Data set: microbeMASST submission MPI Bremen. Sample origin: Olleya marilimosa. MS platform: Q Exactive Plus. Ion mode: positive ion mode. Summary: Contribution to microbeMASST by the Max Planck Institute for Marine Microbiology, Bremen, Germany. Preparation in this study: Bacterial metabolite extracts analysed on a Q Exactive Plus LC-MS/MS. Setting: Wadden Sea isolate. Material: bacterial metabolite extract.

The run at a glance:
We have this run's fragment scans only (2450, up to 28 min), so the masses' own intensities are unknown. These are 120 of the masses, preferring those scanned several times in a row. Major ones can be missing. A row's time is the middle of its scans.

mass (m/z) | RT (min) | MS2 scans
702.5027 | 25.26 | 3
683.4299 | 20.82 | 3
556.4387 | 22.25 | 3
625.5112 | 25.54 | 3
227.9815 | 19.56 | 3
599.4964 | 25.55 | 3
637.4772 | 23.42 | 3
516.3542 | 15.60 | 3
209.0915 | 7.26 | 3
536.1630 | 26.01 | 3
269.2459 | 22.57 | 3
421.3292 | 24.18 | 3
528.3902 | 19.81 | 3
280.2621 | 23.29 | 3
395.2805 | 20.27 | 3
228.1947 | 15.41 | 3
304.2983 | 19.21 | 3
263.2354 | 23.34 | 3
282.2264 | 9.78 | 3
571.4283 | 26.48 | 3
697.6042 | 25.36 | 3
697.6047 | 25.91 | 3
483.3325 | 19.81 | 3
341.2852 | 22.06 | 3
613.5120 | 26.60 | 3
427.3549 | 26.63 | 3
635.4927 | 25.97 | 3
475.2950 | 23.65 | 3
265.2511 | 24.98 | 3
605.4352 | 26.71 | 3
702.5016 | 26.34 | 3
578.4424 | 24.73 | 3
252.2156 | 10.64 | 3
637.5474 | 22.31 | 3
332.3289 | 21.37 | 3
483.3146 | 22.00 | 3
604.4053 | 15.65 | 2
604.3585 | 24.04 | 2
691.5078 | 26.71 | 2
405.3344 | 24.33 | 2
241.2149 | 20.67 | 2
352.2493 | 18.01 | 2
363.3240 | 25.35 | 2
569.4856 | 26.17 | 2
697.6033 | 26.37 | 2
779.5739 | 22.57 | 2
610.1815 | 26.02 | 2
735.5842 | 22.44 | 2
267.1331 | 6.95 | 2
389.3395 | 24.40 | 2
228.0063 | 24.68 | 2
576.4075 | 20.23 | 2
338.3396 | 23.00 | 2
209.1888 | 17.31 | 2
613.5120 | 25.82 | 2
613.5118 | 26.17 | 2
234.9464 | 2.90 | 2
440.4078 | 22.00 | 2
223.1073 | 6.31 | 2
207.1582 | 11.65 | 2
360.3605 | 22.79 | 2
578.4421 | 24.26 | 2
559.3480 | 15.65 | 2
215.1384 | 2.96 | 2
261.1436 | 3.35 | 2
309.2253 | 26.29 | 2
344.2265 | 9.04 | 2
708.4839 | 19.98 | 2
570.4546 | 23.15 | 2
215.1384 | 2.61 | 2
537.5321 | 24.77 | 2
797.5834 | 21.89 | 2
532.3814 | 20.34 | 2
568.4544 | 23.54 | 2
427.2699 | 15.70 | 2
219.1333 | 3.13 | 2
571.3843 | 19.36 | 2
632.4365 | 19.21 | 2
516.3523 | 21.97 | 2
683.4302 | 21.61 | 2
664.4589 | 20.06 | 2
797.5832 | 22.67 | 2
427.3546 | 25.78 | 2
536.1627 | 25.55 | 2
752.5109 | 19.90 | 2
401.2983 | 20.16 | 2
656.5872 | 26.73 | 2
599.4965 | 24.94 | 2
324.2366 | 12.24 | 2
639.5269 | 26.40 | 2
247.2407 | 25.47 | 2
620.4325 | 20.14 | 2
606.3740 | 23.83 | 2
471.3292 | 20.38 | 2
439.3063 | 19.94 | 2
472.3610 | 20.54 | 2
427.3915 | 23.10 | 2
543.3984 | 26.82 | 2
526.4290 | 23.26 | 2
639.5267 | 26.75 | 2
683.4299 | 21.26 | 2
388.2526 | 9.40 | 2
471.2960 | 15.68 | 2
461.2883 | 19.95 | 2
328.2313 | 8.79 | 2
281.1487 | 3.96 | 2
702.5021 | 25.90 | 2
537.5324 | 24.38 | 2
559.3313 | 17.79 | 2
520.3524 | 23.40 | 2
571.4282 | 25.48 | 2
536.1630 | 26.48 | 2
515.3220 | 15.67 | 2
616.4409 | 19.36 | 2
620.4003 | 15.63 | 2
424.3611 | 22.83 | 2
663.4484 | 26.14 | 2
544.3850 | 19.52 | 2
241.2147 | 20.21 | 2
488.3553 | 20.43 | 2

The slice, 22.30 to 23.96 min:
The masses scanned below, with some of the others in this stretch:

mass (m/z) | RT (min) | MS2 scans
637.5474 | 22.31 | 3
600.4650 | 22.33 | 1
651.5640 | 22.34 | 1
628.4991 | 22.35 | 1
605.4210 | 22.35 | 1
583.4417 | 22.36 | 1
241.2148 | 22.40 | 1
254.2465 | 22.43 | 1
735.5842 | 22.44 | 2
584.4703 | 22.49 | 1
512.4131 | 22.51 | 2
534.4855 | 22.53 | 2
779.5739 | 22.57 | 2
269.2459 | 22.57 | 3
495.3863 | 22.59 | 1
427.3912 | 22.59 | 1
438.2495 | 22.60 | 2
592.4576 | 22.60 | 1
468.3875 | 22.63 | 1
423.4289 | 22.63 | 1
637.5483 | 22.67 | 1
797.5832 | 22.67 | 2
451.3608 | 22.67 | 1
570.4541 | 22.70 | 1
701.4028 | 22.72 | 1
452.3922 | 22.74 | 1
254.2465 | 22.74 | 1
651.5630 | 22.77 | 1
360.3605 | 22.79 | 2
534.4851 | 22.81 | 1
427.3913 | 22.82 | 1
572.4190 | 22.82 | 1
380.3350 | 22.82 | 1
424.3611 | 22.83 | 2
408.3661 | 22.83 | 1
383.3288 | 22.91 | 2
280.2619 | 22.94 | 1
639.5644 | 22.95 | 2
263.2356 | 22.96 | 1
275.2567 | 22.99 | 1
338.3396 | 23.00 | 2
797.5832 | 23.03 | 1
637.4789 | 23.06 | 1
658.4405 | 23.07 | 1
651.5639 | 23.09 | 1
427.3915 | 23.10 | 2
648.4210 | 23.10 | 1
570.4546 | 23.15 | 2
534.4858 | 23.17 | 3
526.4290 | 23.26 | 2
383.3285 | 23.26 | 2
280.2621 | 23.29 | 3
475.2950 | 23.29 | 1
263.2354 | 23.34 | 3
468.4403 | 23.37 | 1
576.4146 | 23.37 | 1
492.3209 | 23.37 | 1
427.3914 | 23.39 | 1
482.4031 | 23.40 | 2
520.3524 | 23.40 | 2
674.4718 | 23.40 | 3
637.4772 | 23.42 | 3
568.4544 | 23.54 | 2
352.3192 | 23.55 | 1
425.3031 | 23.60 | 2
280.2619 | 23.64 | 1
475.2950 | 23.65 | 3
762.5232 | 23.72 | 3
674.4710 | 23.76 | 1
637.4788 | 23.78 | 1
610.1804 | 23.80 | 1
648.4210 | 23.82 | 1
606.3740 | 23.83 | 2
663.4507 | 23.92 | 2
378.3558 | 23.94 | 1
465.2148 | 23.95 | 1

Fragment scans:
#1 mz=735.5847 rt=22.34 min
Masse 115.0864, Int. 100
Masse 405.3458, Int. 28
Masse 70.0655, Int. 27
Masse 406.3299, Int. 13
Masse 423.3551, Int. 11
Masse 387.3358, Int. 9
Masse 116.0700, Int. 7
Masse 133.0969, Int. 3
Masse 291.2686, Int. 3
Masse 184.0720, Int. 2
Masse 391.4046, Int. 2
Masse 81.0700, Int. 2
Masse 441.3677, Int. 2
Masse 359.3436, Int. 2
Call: C43H79N2O7+; most likely C43H78N2O7 as [M+H]+. No structure assigned.
Peak assignments:
  m/z 70.0655 C4H8N+
  m/z 115.0864 C5H11N2O+
  m/z 116.0700 C5H10NO2+
  m/z 387.3358 C25H43N2O+
  m/z 405.3458 C25H45N2O2+
  m/z 406.3299 C25H44NO3+
  m/z 423.3551 C25H47N2O3+

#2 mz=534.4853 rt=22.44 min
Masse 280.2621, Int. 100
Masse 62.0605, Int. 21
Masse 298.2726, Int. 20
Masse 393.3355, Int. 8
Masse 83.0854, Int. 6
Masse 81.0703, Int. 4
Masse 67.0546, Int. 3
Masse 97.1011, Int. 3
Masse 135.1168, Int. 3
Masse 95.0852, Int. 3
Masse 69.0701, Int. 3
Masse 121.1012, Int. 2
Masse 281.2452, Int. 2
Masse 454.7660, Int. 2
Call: C34H64NO3+; most likely C34H63NO3 as [M+H]+. No structure assigned.
Peak assignments:
  m/z 62.0605 C2H8NO+
  m/z 81.0703 C6H9+
  m/z 83.0854 C6H11+
  m/z 280.2621 C18H34NO+
  m/z 298.2726 C18H36NO2+
  m/z 393.3355 C25H45O3+ (loss of C9H19N)

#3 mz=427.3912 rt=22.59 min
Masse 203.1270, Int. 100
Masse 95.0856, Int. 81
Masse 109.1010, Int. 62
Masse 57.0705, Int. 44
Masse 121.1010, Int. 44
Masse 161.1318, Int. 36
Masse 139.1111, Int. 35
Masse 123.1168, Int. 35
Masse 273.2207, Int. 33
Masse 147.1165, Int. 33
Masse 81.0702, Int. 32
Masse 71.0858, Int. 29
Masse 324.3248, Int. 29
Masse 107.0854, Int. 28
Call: The ion is C30H51O+.
Peak assignments:
  m/z 57.0705 C4H9+
  m/z 71.0858 C5H11+
  m/z 81.0702 C6H9+
  m/z 95.0856 C7H11+
  m/z 107.0854 C8H11+
  m/z 109.1010 C8H13+
  m/z 121.1010 C9H13+
  m/z 123.1168 C9H15+
  m/z 139.1111 C9H15O+
  m/z 147.1165 C11H15+
  m/z 161.1318 C12H17+
  m/z 273.2207 C19H29O+ (loss of C11H22)

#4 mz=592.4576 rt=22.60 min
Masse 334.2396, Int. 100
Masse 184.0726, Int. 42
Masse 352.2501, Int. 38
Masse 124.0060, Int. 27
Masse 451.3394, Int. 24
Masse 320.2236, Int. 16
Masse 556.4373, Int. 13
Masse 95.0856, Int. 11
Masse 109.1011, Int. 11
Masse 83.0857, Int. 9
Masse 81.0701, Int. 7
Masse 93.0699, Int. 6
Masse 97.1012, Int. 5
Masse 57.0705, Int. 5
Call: Neutral losses: 2 H2O to 556.4373. Tentative formulas, best first: C32H66NO6S+, score 0.58. The first would be C32H65NO6S as [M+H]+. Assuming C32H66NO6S+: fragment formulas: 556.4373 C32H62NO4S+, 352.2501 C17H38NO4S+, 334.2396 C17H36NO3S+, 320.2236 C16H34NO3S+, 124.0060 C2H6NO3S+, 109.1011 C8H13+, 97.1012 C7H13+, 95.0856 C7H11+, 93.0699 C7H9+, 83.0857 C6H11+, 81.0701 C6H9+, 57.0705 C4H9+.

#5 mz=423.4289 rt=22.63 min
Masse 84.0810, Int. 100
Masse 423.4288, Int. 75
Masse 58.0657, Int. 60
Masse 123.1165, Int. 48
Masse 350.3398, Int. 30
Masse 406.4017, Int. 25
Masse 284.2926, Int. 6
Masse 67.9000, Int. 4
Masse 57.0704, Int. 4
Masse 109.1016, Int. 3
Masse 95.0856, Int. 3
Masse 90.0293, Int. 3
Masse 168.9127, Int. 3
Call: [M+H]+ of C27H54N2O; probably N-(2,2,6,6-tetramethylpiperidin-4-yl)octadecanamide, CCCCCCCCCCCCCCCCCC(=O)NC1CC(C)(C)NC(C)(C)C1 or a near isomer. Class: Fatty Acyls.
Peak assignments:
  m/z 58.0657 C3H8N+
  m/z 84.0810 C5H10N+
  m/z 123.1165 C9H15+
  m/z 284.2926 C18H38NO+ (loss of C9H17N)
  m/z 350.3398 C23H44NO+ (loss of C4H11N)
  m/z 406.4017 C27H52NO+ (loss of NH3)
  m/z 423.4288 precursor

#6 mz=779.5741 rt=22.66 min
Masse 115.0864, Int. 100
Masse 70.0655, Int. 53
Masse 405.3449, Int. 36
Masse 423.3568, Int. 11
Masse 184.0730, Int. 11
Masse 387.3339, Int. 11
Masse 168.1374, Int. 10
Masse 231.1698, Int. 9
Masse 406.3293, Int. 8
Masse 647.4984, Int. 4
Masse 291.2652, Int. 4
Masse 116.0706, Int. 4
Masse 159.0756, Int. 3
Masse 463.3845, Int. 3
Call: By mass alone: 115.0864 C5H11N2O+, 70.0655 C4H8N+. Often a marker: 70.0655 (proline immonium); isomers are possible.

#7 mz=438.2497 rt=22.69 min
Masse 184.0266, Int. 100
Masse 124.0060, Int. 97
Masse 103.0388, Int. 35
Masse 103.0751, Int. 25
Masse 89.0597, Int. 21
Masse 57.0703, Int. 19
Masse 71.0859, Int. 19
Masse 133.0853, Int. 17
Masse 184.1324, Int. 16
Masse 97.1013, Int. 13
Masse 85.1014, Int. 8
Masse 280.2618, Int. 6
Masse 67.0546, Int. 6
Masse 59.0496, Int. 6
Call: C20H40NO7S+; most likely C20H39NO7S as [M+H]+. No structure assigned.
Peak assignments:
  m/z 57.0703 C4H9+
  m/z 59.0496 C3H7O+
  m/z 67.0546 C5H7+
  m/z 71.0859 C5H11+
  m/z 85.1014 C6H13+
  m/z 89.0597 C4H9O2+
  m/z 97.1013 C7H13+
  m/z 103.0388 C4H7O3+
  m/z 103.0751 C5H11O2+
  m/z 124.0060 C2H6NO3S+
  m/z 133.0853 C6H13O3+
  m/z 184.0266 C4H10NO5S+
  m/z 184.1324 C10H18NO2+
  m/z 280.2618 C18H34NO+ (loss of C2H6O6S)

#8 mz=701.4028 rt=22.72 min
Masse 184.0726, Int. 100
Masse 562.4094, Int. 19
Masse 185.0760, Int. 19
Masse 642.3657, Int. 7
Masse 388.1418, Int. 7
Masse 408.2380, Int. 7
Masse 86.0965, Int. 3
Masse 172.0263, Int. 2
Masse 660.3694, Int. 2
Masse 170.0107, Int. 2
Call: Tentative formulas, best first: C41H54FN4O5+, score 0.30.

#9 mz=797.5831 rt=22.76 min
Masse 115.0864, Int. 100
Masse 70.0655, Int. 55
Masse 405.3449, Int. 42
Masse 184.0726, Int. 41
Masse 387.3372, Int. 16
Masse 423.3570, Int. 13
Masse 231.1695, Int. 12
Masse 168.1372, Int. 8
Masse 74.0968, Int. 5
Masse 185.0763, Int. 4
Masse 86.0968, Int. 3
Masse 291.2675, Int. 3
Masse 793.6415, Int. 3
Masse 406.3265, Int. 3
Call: By mass alone: 115.0864 C5H11N2O+, 70.0655 C4H8N+. Often a marker: 70.0655 (proline immonium); isomers are possible.

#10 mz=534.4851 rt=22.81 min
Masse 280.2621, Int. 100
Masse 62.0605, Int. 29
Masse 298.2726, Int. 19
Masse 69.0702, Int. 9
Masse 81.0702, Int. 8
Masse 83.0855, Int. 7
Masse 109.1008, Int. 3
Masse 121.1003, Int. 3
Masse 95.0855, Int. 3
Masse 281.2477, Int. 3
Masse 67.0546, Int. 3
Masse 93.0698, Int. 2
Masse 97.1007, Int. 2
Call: C34H64NO3+; most likely C34H63NO3 as [M+H]+. No structure assigned.
Peak assignments:
  m/z 62.0605 C2H8NO+
  m/z 69.0702 C5H9+
  m/z 81.0702 C6H9+
  m/z 83.0855 C6H11+
  m/z 280.2621 C18H34NO+
  m/z 298.2726 C18H36NO2+

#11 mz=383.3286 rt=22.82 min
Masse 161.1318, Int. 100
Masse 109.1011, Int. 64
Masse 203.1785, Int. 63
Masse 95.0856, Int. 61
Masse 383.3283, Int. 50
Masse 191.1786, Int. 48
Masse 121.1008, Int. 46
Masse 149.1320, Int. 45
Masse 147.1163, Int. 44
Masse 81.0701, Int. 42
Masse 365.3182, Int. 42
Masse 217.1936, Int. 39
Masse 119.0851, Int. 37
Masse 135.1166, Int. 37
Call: The ion is C27H43O+.
Peak assignments:
  m/z 81.0701 C6H9+
  m/z 95.0856 C7H11+
  m/z 109.1011 C8H13+
  m/z 119.0851 C9H11+
  m/z 121.1008 C9H13+
  m/z 135.1166 C10H15+
  m/z 147.1163 C11H15+
  m/z 149.1320 C11H17+
  m/z 161.1318 C12H17+
  m/z 191.1786 C14H23+ (loss of C13H20O)
  m/z 203.1785 C15H23+ (loss of C12H20O)
  m/z 217.1936 C16H25+ (loss of C11H18O)
  m/z 365.3182 C27H41+ (loss of H2O)
  m/z 383.3283 precursor

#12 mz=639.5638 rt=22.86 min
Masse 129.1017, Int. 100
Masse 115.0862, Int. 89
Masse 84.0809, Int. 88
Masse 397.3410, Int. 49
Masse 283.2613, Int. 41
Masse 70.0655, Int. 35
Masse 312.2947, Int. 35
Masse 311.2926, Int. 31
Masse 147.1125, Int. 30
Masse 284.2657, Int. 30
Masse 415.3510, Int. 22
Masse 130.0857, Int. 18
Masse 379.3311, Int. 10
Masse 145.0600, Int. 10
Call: [M+H]+ of C38H74N2O5; a weak lead is CCCCCCCCCCCCCCCC(=O)OC(CCCCCCCCCCCCCC)CC(=O)NC(CCCN)C(=O)O or something close to it. Class: Carboxylic acids and derivatives.
Peak assignments:
  m/z 70.0655 C4H8N+
  m/z 84.0809 C5H10N+
  m/z 115.0862 C5H11N2O+
  m/z 129.1017 C6H13N2O+
  m/z 130.0857 C6H12NO2+
  m/z 145.0600 C5H9N2O3+
  m/z 147.1125 C6H15N2O2+
  m/z 283.2613 C18H35O2+
  m/z 311.2926 C20H39O2+
  m/z 379.3311 C23H43N2O2+
  m/z 397.3410 C23H45N2O3+
  m/z 415.3510 C23H47N2O4+

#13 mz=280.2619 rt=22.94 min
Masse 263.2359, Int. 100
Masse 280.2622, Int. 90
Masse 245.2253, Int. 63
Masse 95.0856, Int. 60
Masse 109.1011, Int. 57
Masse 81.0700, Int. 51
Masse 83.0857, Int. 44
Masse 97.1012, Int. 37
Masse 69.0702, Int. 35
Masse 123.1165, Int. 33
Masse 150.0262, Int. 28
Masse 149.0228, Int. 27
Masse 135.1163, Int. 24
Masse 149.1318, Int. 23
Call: The ion is C18H34NO+. Possibly formed in the source.
Peak assignments:
  m/z 69.0702 C5H9+
  m/z 81.0700 C6H9+ (loss of C12H25NO)
  m/z 83.0857 C6H11+ (loss of C12H23NO)
  m/z 95.0856 C7H11+ (loss of C11H23NO)
  m/z 97.1012 C7H13+ (loss of C11H21NO)
  m/z 109.1011 C8H13+ (loss of C10H21NO)
  m/z 123.1165 C9H15+ (loss of C9H19NO)
  m/z 135.1163 C10H15+ (loss of C8H19NO)
  m/z 149.1318 C11H17+ (loss of C7H17NO)
  m/z 245.2253 C18H29+ (loss of H2O + NH3)
  m/z 263.2359 C18H31O+ (loss of NH3)
  m/z 280.2622 precursor

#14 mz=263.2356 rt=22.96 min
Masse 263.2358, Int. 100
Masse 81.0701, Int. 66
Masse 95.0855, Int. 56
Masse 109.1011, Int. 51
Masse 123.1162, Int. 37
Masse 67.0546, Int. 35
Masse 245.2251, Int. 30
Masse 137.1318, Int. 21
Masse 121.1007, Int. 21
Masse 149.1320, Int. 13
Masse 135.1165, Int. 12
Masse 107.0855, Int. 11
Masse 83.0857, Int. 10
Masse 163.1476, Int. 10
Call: The ion is C18H31O+. Class: Fatty Acyls.
Peak assignments:
  m/z 67.0546 C5H7+ (loss of C13H24O)
  m/z 81.0701 C6H9+ (loss of C12H22O)
  m/z 83.0857 C6H11+ (loss of C12H20O)
  m/z 95.0855 C7H11+ (loss of C11H20O)
  m/z 107.0855 C8H11+ (loss of C10H20O)
  m/z 109.1011 C8H13+ (loss of C10H18O)
  m/z 121.1007 C9H13+ (loss of C9H18O)
  m/z 123.1162 C9H15+ (loss of C9H16O)
  m/z 135.1165 C10H15+ (loss of C8H16O)
  m/z 137.1318 C10H17+ (loss of C8H14O)
  m/z 149.1320 C11H17+ (loss of C7H14O)
  m/z 163.1476 C12H19+ (loss of C6H12O)
  m/z 245.2251 C18H29+ (loss of H2O)
  m/z 263.2358 precursor

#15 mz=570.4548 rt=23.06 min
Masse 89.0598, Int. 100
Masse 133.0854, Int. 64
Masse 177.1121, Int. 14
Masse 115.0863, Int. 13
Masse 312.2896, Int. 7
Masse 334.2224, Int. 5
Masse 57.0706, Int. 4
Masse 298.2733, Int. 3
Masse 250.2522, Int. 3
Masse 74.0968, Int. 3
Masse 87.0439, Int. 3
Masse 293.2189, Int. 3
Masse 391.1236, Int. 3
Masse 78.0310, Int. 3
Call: C29H64NO9+; most likely C29H60O9 as [M+NH4]+. No structure assigned. Class: Organooxygen compounds.
Peak assignments:
  m/z 57.0706 C4H9+
  m/z 89.0598 C4H9O2+
  m/z 133.0854 C6H13O3+
  m/z 177.1121 C8H17O4+
  m/z 312.2896 C19H38NO2+
Structure candidates for C29H60O9 [M+NH4]+, most likely first:
  CCCCCCCCCCCC(C)OCCOCCOCCOCCOCCOCCOCCOCCO 0.26
  CCCCCCCCCCCCCOCCOCCOCCOCCOCCOCCOCCOCCO 0.14
  CCCCCCCCCCC(CC)OCCOCCOCCOCCOCCOCCOCCOCCO (in silico) 0.04
  CCCCCCC(CCCCCC)OCCOCCOCCOCCOCCOCCOCCOCCO (in silico) 0.03
  something else 0.53

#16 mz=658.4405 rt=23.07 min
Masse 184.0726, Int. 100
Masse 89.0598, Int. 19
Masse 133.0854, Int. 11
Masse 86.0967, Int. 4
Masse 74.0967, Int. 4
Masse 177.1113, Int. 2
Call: Best ion formula, uncertain: C35H65NO8P+.
Peak assignments:
  m/z 184.0726 C5H15NO4P+

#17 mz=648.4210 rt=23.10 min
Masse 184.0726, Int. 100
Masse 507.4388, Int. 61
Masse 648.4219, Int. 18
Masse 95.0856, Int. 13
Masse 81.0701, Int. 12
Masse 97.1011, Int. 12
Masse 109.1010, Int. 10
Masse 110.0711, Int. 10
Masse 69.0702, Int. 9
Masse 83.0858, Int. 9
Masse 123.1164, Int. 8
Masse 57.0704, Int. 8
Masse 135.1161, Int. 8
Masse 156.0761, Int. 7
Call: Best ion formula, uncertain: C33H63NO9P+.
Peak assignments:
  m/z 57.0704 C4H9+
  m/z 69.0702 C5H9+
  m/z 81.0701 C6H9+
  m/z 83.0858 C6H11+
  m/z 95.0856 C7H11+
  m/z 97.1011 C7H13+
  m/z 109.1010 C8H13+
  m/z 123.1164 C9H15+
  m/z 135.1161 C10H15+
  m/z 184.0726 C5H15NO4P+
  m/z 507.4388 C32H59O4+ (loss of CH4NO5P)
  m/z 648.4219 precursor

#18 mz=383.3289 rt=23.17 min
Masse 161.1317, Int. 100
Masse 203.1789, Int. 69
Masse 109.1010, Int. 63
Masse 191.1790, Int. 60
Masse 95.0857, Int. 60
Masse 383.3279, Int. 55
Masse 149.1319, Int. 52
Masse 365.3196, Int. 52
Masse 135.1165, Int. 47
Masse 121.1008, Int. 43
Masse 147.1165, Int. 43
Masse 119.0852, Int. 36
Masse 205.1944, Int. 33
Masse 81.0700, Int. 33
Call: The ion is C27H43O+.
Peak assignments:
  m/z 81.0700 C6H9+
  m/z 95.0857 C7H11+
  m/z 109.1010 C8H13+
  m/z 119.0852 C9H11+
  m/z 121.1008 C9H13+
  m/z 135.1165 C10H15+
  m/z 147.1165 C11H15+
  m/z 149.1319 C11H17+
  m/z 161.1317 C12H17+
  m/z 191.1790 C14H23+ (loss of C13H20O)
  m/z 203.1789 C15H23+ (loss of C12H20O)
  m/z 205.1944 C15H25+ (loss of C12H18O)
  m/z 365.3196 C27H41+ (loss of H2O)
  m/z 383.3279 precursor

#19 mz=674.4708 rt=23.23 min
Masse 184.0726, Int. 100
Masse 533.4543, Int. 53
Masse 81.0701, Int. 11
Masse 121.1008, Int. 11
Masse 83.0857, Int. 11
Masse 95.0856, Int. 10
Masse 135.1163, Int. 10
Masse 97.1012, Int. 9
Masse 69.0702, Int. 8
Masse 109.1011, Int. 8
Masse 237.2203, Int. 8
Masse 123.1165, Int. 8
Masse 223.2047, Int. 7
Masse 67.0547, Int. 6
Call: The ion is C36H69NO8P+. Class: Glycerophospholipids.
Peak assignments:
  m/z 67.0547 C5H7+
  m/z 69.0702 C5H9+
  m/z 81.0701 C6H9+
  m/z 83.0857 C6H11+
  m/z 95.0856 C7H11+
  m/z 97.1012 C7H13+
  m/z 109.1011 C8H13+
  m/z 121.1008 C9H13+
  m/z 123.1165 C9H15+
  m/z 135.1163 C10H15+
  m/z 184.0726 C5H15NO4P+
  m/z 223.2047 C15H27O+
  m/z 237.2203 C16H29O+
  m/z 533.4543 C34H61O4+ (loss of C2H8NO4P)

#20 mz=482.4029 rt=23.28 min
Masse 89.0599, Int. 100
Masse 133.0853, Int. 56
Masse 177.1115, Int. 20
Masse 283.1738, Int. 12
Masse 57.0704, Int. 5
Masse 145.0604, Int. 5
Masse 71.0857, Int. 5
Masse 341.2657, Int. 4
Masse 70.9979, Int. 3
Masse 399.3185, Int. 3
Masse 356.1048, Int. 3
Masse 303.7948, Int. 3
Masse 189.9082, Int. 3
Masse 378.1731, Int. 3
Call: C25H56NO7+; most likely C25H52O7 as [M+NH4]+. No structure assigned. Class: Organooxygen compounds.
Peak assignments:
  m/z 57.0704 C4H9+
  m/z 71.0857 C5H11+
  m/z 283.1738 C12H27O7+ (loss of C13H29N)
Structure candidates for C25H52O7 [M+NH4]+, most likely first:
  CCCCCCCCCCCCCOCCOCCOCCOCCOCCOCCO 0.28
  CCCCCCCCCCCC(C)OCCOCCOCCOCCOCCOCCO (in silico) 0.06
  something else 0.66

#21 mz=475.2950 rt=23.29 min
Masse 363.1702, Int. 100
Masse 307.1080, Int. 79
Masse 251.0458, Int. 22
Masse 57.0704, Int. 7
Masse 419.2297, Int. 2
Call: [M+H]+ of C28H43O4P; best candidate, uncertain: bis(2,4-ditert-butylphenyl) hydrogen phosphate, CC(C)(C)c1ccc(OP(=O)(O)Oc2ccc(C(C)(C)C)cc2C(C)(C)C)c(C(C)(C)C)c1. Class: Organic phosphoric acids and derivatives.
Peak assignments:
  m/z 57.0704 C4H9+
  m/z 251.0458 C12H12O4P+
  m/z 307.1080 C16H20O4P+ (loss of C12H24)
  m/z 363.1702 C20H28O4P+ (loss of C8H16)
Structure candidates for C28H43O4P [M+H]+, most likely first:
  bis(2,4-ditert-butylphenyl) hydrogen phosphate, CC(C)(C)c1ccc(OP(=O)(O)Oc2ccc(C(C)(C)C)cc2C(C)(C)C)c(C(C)(C)C)c1 0.59
  something else 0.41

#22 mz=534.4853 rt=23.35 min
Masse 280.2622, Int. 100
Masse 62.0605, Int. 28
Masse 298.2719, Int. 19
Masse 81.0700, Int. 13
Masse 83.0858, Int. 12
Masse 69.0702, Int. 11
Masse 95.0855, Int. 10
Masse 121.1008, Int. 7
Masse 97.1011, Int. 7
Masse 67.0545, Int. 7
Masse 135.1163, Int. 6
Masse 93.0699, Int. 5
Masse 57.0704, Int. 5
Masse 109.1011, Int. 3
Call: C34H64NO3+; most likely C34H63NO3 as [M+H]+. No structure assigned.
Peak assignments:
  m/z 57.0704 C4H9+
  m/z 62.0605 C2H8NO+
  m/z 67.0545 C5H7+
  m/z 69.0702 C5H9+
  m/z 81.0700 C6H9+
  m/z 83.0858 C6H11+
  m/z 93.0699 C7H9+
  m/z 95.0855 C7H11+
  m/z 97.1011 C7H13+
  m/z 121.1008 C9H13+
  m/z 135.1163 C10H15+
  m/z 280.2622 C18H34NO+
  m/z 298.2719 C18H36NO2+

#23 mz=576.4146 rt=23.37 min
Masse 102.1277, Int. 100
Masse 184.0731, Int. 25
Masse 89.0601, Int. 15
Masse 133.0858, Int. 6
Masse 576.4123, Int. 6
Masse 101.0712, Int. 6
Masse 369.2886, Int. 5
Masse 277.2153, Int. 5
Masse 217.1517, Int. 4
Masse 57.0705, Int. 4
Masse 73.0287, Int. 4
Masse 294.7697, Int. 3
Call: By mass alone: 133.0858 C6H13O3+, 102.1277 C6H16N+, 101.0712 C4H9N2O+, 89.0601 C4H9O2+. Often a marker: 89.0601 (polyethylene glycol unit); isomers are possible.

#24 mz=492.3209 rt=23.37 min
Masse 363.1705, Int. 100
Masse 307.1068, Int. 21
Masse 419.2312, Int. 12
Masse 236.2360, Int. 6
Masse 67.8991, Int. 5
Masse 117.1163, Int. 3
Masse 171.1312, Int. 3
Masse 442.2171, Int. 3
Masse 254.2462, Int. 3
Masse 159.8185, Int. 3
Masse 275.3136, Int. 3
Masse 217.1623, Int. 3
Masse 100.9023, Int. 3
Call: Comes out with scan 21, and the two masses fit one molecule, C28H43O4P, as [M+H]+ there and [M+NH4]+ here. That would make the ion C28H47NO4P+.
Peak assignments:
  m/z 236.2360 C16H30N+
  m/z 363.1705 C20H28O4P+ (loss of C8H19N)

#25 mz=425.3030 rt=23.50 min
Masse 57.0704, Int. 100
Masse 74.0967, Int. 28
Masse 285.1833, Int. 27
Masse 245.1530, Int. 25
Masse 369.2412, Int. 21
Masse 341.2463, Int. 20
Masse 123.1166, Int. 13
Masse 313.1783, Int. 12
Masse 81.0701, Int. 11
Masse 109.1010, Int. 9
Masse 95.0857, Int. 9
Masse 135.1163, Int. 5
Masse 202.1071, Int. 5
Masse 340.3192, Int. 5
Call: The ion is C28H41O3+.
Peak assignments:
  m/z 57.0704 C4H9+
  m/z 81.0701 C6H9+
  m/z 95.0857 C7H11+
  m/z 109.1010 C8H13+
  m/z 123.1166 C9H15+
  m/z 135.1163 C10H15+
  m/z 245.1530 C16H21O2+ (loss of C12H20O)
  m/z 285.1833 C19H25O2+ (loss of C9H16O)
  m/z 313.1783 C20H25O3+ (loss of C8H16)
  m/z 341.2463 C23H33O2+ (loss of C5H8O)
  m/z 369.2412 C24H33O3+ (loss of C4H8)

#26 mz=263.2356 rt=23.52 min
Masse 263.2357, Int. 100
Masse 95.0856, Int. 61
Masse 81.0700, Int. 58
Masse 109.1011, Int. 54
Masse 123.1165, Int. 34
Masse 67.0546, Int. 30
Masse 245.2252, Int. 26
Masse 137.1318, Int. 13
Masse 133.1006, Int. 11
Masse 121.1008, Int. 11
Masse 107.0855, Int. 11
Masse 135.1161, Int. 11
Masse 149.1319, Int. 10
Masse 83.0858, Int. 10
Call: The ion is C18H31O+. Class: Fatty Acyls.
Peak assignments:
  m/z 67.0546 C5H7+ (loss of C13H24O)
  m/z 81.0700 C6H9+ (loss of C12H22O)
  m/z 83.0858 C6H11+ (loss of C12H20O)
  m/z 95.0856 C7H11+ (loss of C11H20O)
  m/z 107.0855 C8H11+ (loss of C10H20O)
  m/z 109.1011 C8H13+ (loss of C10H18O)
  m/z 121.1008 C9H13+ (loss of C9H18O)
  m/z 123.1165 C9H15+ (loss of C9H16O)
  m/z 133.1006 C10H13+ (loss of C8H18O)
  m/z 135.1161 C10H15+ (loss of C8H16O)
  m/z 137.1318 C10H17+ (loss of C8H14O)
  m/z 149.1319 C11H17+ (loss of C7H14O)
  m/z 245.2252 C18H29+ (loss of H2O)
  m/z 263.2357 precursor

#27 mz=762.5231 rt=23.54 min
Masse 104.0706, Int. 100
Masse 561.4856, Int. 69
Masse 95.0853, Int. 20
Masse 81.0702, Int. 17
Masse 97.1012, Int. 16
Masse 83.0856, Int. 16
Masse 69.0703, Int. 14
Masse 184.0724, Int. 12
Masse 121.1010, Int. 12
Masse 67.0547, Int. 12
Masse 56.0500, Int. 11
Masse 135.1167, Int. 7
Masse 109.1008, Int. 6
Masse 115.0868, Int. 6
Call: Best ion formula, uncertain: C40H77NO10P+. This ion alone may not settle the call.
Peak assignments:
  m/z 56.0500 C3H6N+
  m/z 67.0547 C5H7+
  m/z 69.0703 C5H9+
  m/z 81.0702 C6H9+
  m/z 83.0856 C6H11+
  m/z 95.0853 C7H11+
  m/z 97.1012 C7H13+
  m/z 104.0706 C4H10NO2+
  m/z 109.1008 C8H13+
  m/z 121.1010 C9H13+
  m/z 135.1167 C10H15+
  m/z 184.0724 C5H15NO4P+
  m/z 561.4856 C36H65O4+

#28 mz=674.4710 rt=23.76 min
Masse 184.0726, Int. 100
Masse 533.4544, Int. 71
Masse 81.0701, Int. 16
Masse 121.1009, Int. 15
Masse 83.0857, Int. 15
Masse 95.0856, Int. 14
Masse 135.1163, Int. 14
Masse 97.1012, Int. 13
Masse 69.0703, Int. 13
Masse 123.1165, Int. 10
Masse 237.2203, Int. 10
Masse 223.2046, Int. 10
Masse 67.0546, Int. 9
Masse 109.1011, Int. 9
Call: The ion is C36H69NO8P+. Class: Glycerophospholipids.
Peak assignments:
  m/z 67.0546 C5H7+
  m/z 69.0703 C5H9+
  m/z 81.0701 C6H9+
  m/z 83.0857 C6H11+
  m/z 95.0856 C7H11+
  m/z 97.1012 C7H13+
  m/z 109.1011 C8H13+
  m/z 121.1009 C9H13+
  m/z 123.1165 C9H15+
  m/z 135.1163 C10H15+
  m/z 184.0726 C5H15NO4P+
  m/z 223.2046 C15H27O+
  m/z 237.2203 C16H29O+
  m/z 533.4544 C34H61O4+ (loss of C2H8NO4P)

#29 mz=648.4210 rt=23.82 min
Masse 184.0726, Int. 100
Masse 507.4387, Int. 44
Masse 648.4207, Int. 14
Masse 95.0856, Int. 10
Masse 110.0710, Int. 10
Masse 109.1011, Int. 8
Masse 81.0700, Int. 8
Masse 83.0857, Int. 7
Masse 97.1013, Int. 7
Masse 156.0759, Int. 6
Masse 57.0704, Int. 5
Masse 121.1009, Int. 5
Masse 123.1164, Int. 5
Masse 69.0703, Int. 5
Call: Best ion formula, uncertain: C33H63NO9P+. Class: Glycerophospholipids.
Peak assignments:
  m/z 57.0704 C4H9+
  m/z 69.0703 C5H9+
  m/z 81.0700 C6H9+
  m/z 83.0857 C6H11+
  m/z 95.0856 C7H11+
  m/z 97.1013 C7H13+
  m/z 109.1011 C8H13+
  m/z 121.1009 C9H13+
  m/z 123.1164 C9H15+
  m/z 184.0726 C5H15NO4P+
  m/z 507.4387 C32H59O4+ (loss of CH4NO5P)
  m/z 648.4207 precursor

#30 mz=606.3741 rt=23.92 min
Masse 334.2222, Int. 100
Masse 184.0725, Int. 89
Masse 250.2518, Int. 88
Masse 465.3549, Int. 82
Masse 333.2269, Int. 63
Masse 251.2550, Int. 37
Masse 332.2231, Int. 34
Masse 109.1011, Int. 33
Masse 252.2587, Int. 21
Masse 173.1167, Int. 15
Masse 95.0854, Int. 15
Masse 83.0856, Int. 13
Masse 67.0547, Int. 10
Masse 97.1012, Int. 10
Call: Best ion formula, uncertain: C30H57NO9P+. Class: Glycerophospholipids.
Peak assignments:
  m/z 67.0547 C5H7+
  m/z 83.0856 C6H11+
  m/z 95.0854 C7H11+
  m/z 97.1012 C7H13+
  m/z 109.1011 C8H13+
  m/z 173.1167 C9H17O3+
  m/z 184.0725 C5H15NO4P+
  m/z 250.2518 C17H32N+
  m/z 333.2269 C17H33O6+
  m/z 334.2222 C16H32NO6+
  m/z 465.3549 C28H49O5+ (loss of C2H8NO4P)

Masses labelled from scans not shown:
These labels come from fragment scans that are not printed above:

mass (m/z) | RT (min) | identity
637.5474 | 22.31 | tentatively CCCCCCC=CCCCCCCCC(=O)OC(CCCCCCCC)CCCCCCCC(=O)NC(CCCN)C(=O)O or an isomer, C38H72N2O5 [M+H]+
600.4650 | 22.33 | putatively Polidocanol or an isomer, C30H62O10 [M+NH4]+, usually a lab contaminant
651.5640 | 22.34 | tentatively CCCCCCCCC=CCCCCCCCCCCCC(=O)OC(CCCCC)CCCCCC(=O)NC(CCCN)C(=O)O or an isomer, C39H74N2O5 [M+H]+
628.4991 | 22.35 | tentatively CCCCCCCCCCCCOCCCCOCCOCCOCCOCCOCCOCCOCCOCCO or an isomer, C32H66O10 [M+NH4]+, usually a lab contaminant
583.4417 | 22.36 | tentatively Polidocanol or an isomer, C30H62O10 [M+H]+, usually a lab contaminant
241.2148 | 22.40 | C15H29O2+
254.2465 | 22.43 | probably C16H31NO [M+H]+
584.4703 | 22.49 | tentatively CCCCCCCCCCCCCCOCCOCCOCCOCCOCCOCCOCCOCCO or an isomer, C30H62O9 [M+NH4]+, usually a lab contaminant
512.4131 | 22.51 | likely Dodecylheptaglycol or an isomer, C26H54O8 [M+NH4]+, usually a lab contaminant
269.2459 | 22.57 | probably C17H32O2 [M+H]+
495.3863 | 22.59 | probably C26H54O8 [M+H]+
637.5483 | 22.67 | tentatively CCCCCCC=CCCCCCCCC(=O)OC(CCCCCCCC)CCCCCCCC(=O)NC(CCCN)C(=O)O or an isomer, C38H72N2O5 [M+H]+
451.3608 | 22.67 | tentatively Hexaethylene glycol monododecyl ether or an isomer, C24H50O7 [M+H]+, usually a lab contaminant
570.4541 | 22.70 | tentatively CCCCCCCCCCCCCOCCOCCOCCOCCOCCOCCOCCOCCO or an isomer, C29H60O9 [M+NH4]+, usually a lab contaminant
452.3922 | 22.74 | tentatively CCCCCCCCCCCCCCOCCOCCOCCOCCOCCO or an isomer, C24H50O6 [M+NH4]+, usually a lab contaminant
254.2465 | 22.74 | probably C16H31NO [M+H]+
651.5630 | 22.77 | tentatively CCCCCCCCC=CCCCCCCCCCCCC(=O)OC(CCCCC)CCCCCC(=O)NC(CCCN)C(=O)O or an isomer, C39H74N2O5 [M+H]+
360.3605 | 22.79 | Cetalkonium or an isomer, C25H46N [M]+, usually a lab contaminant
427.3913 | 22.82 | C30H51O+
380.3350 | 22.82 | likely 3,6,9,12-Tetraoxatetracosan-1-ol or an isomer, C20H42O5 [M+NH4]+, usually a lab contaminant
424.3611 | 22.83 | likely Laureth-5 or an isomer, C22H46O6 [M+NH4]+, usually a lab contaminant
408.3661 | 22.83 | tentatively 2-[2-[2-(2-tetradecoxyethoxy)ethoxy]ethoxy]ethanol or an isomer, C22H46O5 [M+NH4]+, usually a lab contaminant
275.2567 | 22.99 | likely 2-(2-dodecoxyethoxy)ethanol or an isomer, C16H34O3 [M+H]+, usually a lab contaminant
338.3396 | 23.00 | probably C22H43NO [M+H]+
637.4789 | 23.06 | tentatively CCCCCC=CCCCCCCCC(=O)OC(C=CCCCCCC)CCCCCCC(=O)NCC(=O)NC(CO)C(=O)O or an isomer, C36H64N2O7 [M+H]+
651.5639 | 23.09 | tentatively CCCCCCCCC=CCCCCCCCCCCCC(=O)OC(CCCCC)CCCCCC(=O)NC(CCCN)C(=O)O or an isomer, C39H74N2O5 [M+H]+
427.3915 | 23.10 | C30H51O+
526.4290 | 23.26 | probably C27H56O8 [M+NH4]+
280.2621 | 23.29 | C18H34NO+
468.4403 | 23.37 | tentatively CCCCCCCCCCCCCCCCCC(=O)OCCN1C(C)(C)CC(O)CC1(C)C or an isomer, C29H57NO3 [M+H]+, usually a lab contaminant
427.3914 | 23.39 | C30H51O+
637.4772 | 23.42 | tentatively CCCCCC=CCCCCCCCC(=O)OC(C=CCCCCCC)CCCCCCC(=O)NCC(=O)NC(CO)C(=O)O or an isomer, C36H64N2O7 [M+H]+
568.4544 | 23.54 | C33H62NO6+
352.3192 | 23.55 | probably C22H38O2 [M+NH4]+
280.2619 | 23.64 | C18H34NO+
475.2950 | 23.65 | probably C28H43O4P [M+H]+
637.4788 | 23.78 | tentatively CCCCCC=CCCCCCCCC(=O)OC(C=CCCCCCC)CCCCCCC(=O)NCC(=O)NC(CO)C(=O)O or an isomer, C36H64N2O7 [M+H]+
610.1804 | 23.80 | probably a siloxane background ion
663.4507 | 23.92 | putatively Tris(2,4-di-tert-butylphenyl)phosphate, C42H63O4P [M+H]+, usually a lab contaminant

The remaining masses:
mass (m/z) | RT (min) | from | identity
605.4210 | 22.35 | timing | probably [M+Na]+ of the molecule that gives 600.4650 (putatively Polidocanol or an isomer), usually a lab contaminant
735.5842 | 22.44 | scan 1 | probably C43H78N2O7 [M+H]+
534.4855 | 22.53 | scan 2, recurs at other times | probably C34H63NO3 [M+H]+ (perhaps background, or a peak's tail)
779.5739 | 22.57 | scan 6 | not assigned
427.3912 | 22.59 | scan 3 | C30H51O+
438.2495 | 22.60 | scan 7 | probably C20H39NO7S [M+H]+
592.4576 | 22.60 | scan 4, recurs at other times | not assigned (perhaps background, or a peak's tail)
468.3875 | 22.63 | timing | probably [M+NH4]+ of the molecule that gives 451.3608 (tentatively Hexaethylene glycol monododecyl ether or an isomer), usually a lab contaminant
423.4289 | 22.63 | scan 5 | likely N-(2,2,6,6-tetramethylpiperidin-4-yl)octadecanamide or an isomer, C27H54N2O [M+H]+, usually a lab contaminant
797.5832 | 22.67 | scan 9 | not assigned
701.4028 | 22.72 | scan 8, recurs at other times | not assigned (perhaps background, or a peak's tail)
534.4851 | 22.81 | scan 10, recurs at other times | probably C34H63NO3 [M+H]+ (perhaps background, or a peak's tail)
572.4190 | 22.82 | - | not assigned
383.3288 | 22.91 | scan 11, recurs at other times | C27H43O+ (perhaps background, or a peak's tail)
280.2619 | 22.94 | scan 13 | C18H34NO+
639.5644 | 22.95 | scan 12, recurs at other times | tentatively CCCCCCCCCCCCCCCC(=O)OC(CCCCCCCCCCCCCC)CC(=O)NC(CCCN)C(=O)O or an isomer, C38H74N2O5 [M+H]+ (perhaps background, or a peak's tail)
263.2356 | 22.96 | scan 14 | C18H31O+
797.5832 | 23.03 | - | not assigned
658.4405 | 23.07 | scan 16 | tentatively C35H65NO8P+
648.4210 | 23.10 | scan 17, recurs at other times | tentatively C33H63NO9P+ (perhaps background, or a peak's tail)
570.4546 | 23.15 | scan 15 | probably C29H60O9 [M+NH4]+
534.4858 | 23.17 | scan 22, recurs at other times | probably C34H63NO3 [M+H]+ (perhaps background, or a peak's tail)
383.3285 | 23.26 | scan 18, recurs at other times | C27H43O+ (perhaps background, or a peak's tail)
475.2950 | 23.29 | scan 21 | tentatively bis(2,4-ditert-butylphenyl) hydrogen phosphate, C28H43O4P [M+H]+, usually a lab contaminant
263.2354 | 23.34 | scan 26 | C18H31O+
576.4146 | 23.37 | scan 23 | not assigned
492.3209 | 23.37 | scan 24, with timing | probably [M+NH4]+ of the molecule that gives 475.2950 (C28H43O4P), usually a lab contaminant
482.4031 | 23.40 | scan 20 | probably C25H52O7 [M+NH4]+
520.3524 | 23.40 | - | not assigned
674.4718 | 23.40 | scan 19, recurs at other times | C36H69NO8P+ (perhaps background, or a peak's tail)
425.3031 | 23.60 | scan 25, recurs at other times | C28H41O3+ (perhaps background, or a peak's tail)
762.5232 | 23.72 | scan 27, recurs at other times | tentatively C40H77NO10P+ (perhaps background, or a peak's tail)
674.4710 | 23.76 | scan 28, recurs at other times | C36H69NO8P+ (perhaps background, or a peak's tail)
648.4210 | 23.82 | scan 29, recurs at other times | tentatively C33H63NO9P+ (perhaps background, or a peak's tail)
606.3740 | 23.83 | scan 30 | tentatively C30H57NO9P+
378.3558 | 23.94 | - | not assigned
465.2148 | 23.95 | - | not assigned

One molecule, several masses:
- At 22.33 min, 2 masses probably come from one molecule, putatively Polidocanol or an isomer (C30H62O10), usually a lab contaminant: 600.4650 [M+NH4]+ and 605.4210 [M+Na]+.
- At 22.67 min, 2 masses probably come from one molecule, tentatively Hexaethylene glycol monododecyl ether or an isomer (C24H50O7), usually a lab contaminant: 451.3608 [M+H]+ and 468.3875 [M+NH4]+.
- At 23.29 min, 2 masses probably come from one molecule, tentatively bis(2,4-ditert-butylphenyl) hydrogen phosphate (C28H43O4P), usually a lab contaminant: 475.2950 [M+H]+ and 492.3209 [M+NH4]+.